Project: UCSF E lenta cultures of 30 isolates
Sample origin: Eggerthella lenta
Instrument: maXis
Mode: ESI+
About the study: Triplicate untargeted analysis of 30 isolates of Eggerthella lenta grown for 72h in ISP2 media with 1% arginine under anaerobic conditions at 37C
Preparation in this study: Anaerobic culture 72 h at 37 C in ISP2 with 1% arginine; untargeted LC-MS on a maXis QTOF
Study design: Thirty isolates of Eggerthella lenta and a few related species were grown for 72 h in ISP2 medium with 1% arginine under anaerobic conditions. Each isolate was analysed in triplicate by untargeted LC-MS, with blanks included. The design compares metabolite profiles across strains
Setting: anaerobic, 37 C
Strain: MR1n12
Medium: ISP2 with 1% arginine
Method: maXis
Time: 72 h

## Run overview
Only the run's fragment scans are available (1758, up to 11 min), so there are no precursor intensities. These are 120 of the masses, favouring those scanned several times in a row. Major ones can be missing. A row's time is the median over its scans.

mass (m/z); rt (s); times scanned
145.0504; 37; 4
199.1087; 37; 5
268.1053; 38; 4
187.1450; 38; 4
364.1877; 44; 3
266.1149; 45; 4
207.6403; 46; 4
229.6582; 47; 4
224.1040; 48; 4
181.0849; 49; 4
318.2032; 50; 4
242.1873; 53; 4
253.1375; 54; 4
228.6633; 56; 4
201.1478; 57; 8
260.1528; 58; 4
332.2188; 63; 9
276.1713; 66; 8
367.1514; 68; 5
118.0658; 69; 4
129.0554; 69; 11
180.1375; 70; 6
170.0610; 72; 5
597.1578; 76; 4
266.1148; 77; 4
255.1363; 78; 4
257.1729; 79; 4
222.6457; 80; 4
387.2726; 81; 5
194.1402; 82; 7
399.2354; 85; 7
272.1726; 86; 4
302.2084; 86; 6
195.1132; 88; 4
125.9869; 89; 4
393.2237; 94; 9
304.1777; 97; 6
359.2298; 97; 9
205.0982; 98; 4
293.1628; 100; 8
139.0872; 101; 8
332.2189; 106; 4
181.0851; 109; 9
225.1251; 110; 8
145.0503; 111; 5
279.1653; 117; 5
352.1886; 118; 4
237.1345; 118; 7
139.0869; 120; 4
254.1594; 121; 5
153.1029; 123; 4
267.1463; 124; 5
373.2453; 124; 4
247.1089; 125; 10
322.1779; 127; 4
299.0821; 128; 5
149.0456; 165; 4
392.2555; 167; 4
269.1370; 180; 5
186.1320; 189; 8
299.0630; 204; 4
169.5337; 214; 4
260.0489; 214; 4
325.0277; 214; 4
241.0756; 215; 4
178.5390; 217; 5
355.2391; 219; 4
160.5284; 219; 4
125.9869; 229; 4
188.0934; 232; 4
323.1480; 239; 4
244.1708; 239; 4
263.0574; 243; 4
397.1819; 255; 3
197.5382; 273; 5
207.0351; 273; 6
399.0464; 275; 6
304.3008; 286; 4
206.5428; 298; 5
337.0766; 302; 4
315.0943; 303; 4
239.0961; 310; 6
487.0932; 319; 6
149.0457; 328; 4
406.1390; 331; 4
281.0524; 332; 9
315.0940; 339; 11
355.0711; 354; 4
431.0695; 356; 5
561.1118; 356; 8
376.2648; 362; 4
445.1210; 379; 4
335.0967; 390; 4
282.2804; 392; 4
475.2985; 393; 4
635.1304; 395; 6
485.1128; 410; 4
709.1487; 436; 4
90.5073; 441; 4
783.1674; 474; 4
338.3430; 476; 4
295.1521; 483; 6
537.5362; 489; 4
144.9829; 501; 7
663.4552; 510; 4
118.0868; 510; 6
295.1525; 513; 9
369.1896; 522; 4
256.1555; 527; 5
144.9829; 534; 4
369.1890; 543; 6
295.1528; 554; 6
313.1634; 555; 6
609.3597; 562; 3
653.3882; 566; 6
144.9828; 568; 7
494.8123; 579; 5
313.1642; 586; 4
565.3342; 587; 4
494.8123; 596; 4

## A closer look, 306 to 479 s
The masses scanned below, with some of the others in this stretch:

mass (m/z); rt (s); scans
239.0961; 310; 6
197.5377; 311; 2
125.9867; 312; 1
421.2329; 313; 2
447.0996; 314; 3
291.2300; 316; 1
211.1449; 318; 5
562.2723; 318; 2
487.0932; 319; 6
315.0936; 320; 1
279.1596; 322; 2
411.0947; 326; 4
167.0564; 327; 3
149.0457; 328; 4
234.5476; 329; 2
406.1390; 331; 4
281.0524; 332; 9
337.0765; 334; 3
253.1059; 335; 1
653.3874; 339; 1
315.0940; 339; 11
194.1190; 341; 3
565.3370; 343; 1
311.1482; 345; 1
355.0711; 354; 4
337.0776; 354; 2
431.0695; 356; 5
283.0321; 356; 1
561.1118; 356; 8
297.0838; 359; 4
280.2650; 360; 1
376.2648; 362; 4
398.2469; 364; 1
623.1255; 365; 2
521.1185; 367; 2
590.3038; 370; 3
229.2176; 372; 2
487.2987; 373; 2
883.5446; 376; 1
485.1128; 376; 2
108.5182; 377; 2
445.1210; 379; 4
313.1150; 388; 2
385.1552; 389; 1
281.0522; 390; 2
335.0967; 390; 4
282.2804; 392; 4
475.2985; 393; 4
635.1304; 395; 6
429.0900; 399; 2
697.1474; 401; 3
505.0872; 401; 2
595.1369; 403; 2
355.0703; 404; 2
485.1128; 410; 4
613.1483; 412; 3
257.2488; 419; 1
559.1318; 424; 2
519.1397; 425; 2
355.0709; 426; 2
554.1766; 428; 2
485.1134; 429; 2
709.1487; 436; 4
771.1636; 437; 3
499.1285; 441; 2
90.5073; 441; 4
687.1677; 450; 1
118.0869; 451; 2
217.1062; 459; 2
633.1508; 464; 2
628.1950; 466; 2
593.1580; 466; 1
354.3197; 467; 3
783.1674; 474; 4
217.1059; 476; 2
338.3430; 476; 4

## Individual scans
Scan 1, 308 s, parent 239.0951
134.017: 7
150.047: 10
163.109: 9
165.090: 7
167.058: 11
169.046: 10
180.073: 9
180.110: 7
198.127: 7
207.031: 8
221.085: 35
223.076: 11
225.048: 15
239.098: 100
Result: Likely siloxane background ion. This scan alone may not settle the call.

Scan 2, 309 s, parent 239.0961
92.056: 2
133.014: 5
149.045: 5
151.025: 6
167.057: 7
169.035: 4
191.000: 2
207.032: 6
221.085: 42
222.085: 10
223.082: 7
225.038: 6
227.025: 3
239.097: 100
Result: Likely siloxane background ion.

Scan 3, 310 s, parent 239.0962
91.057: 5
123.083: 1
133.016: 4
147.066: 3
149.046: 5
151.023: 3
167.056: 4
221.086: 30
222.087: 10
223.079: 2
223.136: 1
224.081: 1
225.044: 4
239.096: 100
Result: Likely siloxane background ion.

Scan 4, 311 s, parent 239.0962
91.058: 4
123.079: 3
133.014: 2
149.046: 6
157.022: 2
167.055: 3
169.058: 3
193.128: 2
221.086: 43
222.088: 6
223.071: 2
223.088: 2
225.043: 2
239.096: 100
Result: Likely siloxane background ion.

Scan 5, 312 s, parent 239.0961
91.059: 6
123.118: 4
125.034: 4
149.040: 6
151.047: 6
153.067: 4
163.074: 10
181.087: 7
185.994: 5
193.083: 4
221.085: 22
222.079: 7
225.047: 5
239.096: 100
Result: Likely siloxane background ion. This scan alone may not settle the call.

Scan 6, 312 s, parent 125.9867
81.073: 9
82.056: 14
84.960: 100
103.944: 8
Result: Likely inorganic or metal-containing ion.

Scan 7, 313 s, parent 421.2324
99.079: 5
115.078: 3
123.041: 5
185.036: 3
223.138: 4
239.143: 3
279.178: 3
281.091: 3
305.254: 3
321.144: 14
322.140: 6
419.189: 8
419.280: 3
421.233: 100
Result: The ion is C18H39NaO7P+. This scan alone may not settle the call.

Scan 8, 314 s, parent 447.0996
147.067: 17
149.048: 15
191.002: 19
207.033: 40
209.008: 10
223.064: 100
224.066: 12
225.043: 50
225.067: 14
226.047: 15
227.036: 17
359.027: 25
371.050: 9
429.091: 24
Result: Likely siloxane background ion.

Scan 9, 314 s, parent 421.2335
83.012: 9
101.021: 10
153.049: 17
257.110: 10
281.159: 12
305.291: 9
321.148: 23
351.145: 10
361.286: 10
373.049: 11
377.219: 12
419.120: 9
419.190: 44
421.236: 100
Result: Ion formula probably C18H39NaO7P+. This scan alone may not settle the call.

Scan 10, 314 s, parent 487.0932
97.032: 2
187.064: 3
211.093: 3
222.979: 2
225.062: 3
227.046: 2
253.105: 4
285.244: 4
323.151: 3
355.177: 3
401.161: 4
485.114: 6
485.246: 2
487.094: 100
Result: Not annotated.

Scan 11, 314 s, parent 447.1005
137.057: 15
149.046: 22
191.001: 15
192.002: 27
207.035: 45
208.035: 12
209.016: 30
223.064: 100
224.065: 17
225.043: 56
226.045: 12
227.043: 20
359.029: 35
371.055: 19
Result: Likely siloxane background ion. This scan alone may not settle the call.

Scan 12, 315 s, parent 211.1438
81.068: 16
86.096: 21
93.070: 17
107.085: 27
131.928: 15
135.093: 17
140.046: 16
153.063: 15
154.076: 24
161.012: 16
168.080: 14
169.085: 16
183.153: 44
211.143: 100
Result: Ion formula probably C11H19N2O2+.

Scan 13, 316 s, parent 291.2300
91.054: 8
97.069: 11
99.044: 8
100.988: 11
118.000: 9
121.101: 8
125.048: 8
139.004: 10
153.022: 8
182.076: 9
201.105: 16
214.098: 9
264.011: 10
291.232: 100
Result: Low-mass fragments fit 91.054 C7H7+. Often a marker: 91.054 (benzyl or tropylium); isomers are possible.

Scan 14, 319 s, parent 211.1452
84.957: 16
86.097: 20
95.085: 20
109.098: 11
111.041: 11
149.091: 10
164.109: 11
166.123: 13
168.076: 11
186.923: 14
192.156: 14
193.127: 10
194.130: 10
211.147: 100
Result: Losses from the precursor: CH3NO to 166.123. Low-mass fragments fit 95.085 C7H11+, 86.097 C5H12N+. Often a marker: 86.097 (leucine or isoleucine immonium); isomers are possible.

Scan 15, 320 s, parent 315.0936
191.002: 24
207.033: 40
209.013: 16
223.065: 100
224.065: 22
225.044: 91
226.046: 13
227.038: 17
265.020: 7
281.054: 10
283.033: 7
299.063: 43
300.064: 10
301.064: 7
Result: Likely siloxane background ion.

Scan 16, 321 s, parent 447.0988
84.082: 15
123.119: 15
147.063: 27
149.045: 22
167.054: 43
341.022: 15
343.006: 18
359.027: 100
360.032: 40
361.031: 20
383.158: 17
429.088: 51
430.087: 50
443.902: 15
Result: Likely siloxane background ion. This scan alone may not settle the call.

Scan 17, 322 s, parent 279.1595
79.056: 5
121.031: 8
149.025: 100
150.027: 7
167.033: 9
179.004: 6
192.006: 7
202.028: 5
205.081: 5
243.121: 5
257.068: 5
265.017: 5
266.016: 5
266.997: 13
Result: Likely formula C16H22O4 ([M+H]+, ion C16H23O4+).
Peaks:
  m/z 149.025 C8H5O3+
  m/z 167.033 C8H7O4+

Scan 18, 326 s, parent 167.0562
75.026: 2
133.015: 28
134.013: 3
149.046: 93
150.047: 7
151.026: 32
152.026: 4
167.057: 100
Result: Ion formula probably C5H11O6+. This ion alone may not settle the call.

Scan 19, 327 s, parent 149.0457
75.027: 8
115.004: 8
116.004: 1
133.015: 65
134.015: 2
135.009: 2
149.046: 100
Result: The ion is C5H9O5+. This scan alone may not settle the call.

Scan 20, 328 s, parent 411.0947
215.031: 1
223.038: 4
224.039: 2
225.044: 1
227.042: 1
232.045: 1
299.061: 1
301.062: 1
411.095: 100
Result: Ion formula probably C20H15F3N2NaO3+. This ion alone may not settle the call.
Peaks:
  m/z 301.062 C18H11FNaO2+
  m/z 411.095 C20H15F3N2NaO3+ precursor

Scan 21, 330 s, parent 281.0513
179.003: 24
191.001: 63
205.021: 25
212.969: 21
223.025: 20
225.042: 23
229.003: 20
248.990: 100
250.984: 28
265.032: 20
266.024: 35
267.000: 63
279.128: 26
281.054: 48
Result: Unknown.

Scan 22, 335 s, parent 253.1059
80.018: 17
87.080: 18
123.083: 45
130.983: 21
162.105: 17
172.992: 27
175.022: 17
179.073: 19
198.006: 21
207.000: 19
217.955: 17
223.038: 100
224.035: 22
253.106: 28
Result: Ion formula probably C13H17O5+. The call may need more than this one scan. Much of the strong signal is not assigned to this ion.

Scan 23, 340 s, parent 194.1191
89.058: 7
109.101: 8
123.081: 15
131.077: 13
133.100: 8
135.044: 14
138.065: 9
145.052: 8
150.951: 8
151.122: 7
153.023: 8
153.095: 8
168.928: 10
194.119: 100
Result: Ion formula probably C11H16NO2+. This scan alone may not settle the call.

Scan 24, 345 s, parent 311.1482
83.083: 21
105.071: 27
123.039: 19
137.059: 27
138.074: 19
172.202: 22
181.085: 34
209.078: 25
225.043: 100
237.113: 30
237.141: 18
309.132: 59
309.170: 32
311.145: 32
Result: Ion formula probably C14H24NaO6+. The call may need more than this one scan. Much of the strong signal is not assigned to this ion.

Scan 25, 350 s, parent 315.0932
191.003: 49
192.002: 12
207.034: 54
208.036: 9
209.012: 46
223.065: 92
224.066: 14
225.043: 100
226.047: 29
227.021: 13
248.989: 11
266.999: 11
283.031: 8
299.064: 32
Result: Likely siloxane background ion.

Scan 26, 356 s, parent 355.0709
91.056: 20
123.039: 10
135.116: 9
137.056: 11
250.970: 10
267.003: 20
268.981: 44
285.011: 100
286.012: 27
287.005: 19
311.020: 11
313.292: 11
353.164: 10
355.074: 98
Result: No confident match or formula.

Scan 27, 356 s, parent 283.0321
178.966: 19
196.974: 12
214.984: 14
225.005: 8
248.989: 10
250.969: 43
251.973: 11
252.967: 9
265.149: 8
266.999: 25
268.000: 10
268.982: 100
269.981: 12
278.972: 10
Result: Likely inorganic or metal-containing ion.

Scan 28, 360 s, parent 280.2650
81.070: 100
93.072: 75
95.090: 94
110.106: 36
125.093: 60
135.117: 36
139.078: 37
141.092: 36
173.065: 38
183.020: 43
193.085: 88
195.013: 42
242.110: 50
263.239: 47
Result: Losses from the precursor: NH3 to 263.239. Low-mass fragments fit 135.117 C10H15+, 81.070 C6H9+.

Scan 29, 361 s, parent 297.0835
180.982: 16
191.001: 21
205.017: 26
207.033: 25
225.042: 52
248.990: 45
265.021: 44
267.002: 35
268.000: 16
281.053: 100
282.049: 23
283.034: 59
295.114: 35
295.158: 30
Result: Likely siloxane background ion. This scan alone may not settle the call.

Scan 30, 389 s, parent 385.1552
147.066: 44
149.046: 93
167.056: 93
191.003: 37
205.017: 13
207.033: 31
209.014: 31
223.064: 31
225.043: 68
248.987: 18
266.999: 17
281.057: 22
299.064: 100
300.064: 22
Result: Likely siloxane background ion.

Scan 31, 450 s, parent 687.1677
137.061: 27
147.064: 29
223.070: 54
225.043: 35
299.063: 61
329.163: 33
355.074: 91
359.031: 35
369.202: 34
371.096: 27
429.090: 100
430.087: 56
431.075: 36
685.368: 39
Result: Low-mass fragments fit 137.061 C8H9O2+.

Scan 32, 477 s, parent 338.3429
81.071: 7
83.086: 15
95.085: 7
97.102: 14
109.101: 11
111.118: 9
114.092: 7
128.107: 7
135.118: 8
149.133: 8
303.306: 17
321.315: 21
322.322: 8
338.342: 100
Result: Likely formula C22H43NO ([M+H]+, ion C22H44NO+).
Peaks:
  m/z 81.071 C6H9+
  m/z 83.086 C6H11+
  m/z 95.085 C7H11+
  m/z 97.102 C7H13+
  m/z 109.101 C8H13+
  m/z 111.118 C8H15+
  m/z 114.092 C6H12NO+
  m/z 128.107 C7H14NO+
  m/z 149.133 C11H17+
  m/z 303.306 C22H39+ loss of H2O + NH3
  m/z 321.315 C22H41O+ loss of NH3
  m/z 338.342 C22H44NO+ precursor

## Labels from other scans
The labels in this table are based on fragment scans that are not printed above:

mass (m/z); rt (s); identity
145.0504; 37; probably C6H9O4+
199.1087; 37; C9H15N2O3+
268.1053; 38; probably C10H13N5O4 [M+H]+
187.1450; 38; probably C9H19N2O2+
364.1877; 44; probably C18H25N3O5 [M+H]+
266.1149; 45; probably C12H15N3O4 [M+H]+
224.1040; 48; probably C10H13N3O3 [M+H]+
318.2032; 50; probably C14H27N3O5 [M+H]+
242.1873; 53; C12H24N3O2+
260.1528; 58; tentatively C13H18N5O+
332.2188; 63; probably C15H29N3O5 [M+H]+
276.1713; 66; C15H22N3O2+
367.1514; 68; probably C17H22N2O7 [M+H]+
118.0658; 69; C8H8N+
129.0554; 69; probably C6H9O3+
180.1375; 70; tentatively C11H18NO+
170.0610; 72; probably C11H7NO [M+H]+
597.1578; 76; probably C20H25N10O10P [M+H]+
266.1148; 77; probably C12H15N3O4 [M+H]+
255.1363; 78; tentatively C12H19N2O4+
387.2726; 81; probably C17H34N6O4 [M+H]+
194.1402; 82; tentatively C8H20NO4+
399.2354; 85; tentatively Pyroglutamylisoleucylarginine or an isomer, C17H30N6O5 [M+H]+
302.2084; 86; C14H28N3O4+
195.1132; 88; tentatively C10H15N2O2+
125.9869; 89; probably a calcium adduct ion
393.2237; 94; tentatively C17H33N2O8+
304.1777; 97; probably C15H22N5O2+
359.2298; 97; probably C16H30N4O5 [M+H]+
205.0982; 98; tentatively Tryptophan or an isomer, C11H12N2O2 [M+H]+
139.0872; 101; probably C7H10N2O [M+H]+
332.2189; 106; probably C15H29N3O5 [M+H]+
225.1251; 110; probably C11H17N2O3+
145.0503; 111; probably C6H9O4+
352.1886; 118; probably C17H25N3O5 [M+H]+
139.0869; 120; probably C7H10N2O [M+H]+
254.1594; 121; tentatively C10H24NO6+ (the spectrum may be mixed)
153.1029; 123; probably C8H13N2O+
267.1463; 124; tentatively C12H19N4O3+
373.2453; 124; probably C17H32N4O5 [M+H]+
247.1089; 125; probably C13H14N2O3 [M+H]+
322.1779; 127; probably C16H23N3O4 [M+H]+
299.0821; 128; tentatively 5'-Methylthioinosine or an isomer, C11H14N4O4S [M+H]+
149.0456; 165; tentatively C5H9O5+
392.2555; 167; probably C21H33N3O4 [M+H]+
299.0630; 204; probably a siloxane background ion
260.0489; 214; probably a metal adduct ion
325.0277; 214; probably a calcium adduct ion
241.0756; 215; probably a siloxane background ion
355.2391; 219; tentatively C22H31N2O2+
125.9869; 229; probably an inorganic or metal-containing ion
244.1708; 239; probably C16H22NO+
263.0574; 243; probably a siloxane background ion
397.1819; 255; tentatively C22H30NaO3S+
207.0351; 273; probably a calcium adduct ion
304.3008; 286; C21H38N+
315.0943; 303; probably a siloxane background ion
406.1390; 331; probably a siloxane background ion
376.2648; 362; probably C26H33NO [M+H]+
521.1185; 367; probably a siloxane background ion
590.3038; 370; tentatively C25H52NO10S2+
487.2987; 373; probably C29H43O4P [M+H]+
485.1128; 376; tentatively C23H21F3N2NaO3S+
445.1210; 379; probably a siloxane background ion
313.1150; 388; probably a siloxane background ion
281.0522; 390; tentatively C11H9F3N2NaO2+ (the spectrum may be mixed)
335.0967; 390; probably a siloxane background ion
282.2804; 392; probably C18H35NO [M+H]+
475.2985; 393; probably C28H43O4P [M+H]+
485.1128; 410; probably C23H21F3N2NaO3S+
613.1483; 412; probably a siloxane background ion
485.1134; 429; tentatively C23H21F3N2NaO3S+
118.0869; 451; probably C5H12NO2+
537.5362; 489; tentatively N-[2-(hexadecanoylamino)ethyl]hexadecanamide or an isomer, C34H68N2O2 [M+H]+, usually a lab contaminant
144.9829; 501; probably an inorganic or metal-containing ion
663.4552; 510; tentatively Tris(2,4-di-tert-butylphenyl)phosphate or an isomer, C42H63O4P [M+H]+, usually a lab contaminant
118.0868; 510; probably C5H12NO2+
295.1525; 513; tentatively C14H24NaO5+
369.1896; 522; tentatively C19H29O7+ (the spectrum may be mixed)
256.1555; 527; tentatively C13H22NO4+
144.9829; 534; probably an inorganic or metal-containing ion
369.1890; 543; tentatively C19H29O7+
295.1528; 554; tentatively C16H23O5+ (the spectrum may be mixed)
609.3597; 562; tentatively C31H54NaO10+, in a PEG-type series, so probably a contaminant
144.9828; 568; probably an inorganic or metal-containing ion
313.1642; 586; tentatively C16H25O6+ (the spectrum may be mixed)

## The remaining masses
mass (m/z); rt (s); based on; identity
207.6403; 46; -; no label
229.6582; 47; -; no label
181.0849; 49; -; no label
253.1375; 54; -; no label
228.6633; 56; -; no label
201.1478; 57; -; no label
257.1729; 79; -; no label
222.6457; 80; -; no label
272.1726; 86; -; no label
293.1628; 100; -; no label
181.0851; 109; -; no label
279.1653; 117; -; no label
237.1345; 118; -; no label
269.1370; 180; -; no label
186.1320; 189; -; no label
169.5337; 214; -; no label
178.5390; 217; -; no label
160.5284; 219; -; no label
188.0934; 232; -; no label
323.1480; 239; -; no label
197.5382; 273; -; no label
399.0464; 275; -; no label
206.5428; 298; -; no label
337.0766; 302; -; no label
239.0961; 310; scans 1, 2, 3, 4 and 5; probably a siloxane background ion
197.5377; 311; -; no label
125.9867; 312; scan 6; probably an inorganic or metal-containing ion
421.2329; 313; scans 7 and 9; probably C18H39NaO7P+
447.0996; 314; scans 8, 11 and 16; probably a siloxane background ion
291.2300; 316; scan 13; no label
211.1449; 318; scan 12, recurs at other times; tentatively C11H19N2O2+ (perhaps background, or a peak's tail)
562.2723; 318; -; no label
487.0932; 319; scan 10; no label
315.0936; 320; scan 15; probably a siloxane background ion
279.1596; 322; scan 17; probably C16H22O4 [M+H]+
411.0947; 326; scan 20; tentatively C20H15F3N2NaO3+
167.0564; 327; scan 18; tentatively C5H11O6+
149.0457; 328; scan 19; probably C5H9O5+
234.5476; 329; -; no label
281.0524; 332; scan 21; no label
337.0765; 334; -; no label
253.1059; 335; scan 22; tentatively C13H17O5+ (the spectrum may be mixed)
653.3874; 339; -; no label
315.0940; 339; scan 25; probably a siloxane background ion
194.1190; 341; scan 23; tentatively C11H16NO2+
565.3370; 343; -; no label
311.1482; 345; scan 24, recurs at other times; tentatively C14H24NaO6+ (the spectrum may be mixed) (perhaps background, or a peak's tail)
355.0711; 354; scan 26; no label
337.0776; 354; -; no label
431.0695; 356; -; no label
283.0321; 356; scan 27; probably an inorganic or metal-containing ion
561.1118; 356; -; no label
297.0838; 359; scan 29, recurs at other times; probably a siloxane background ion (perhaps background, or a peak's tail)
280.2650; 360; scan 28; no label
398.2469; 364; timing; probably [M+Na]+ of the molecule that gives 376.2648 (C26H33NO)
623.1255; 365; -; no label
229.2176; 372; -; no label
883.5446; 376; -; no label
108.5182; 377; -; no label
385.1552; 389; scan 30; probably a siloxane background ion
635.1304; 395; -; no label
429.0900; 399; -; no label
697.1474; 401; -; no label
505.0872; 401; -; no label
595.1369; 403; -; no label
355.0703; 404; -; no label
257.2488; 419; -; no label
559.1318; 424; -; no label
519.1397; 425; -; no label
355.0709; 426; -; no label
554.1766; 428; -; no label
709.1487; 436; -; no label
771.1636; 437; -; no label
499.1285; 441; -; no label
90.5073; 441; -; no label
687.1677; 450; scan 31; no label
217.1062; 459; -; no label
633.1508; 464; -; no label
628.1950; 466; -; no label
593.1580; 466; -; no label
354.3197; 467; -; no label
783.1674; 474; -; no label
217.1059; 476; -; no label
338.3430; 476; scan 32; probably C22H43NO [M+H]+
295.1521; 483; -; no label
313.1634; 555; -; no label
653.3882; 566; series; probably a PEG-type polymer or detergent, one of a series with steps of C2H4O
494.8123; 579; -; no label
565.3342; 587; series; probably a PEG-type polymer or detergent, one of a series with steps of C2H4O
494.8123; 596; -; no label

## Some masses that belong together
- At 362 s, 2 masses probably come from one molecule, C26H33NO: 376.2648 [M+H]+ and 398.2469 [M+Na]+.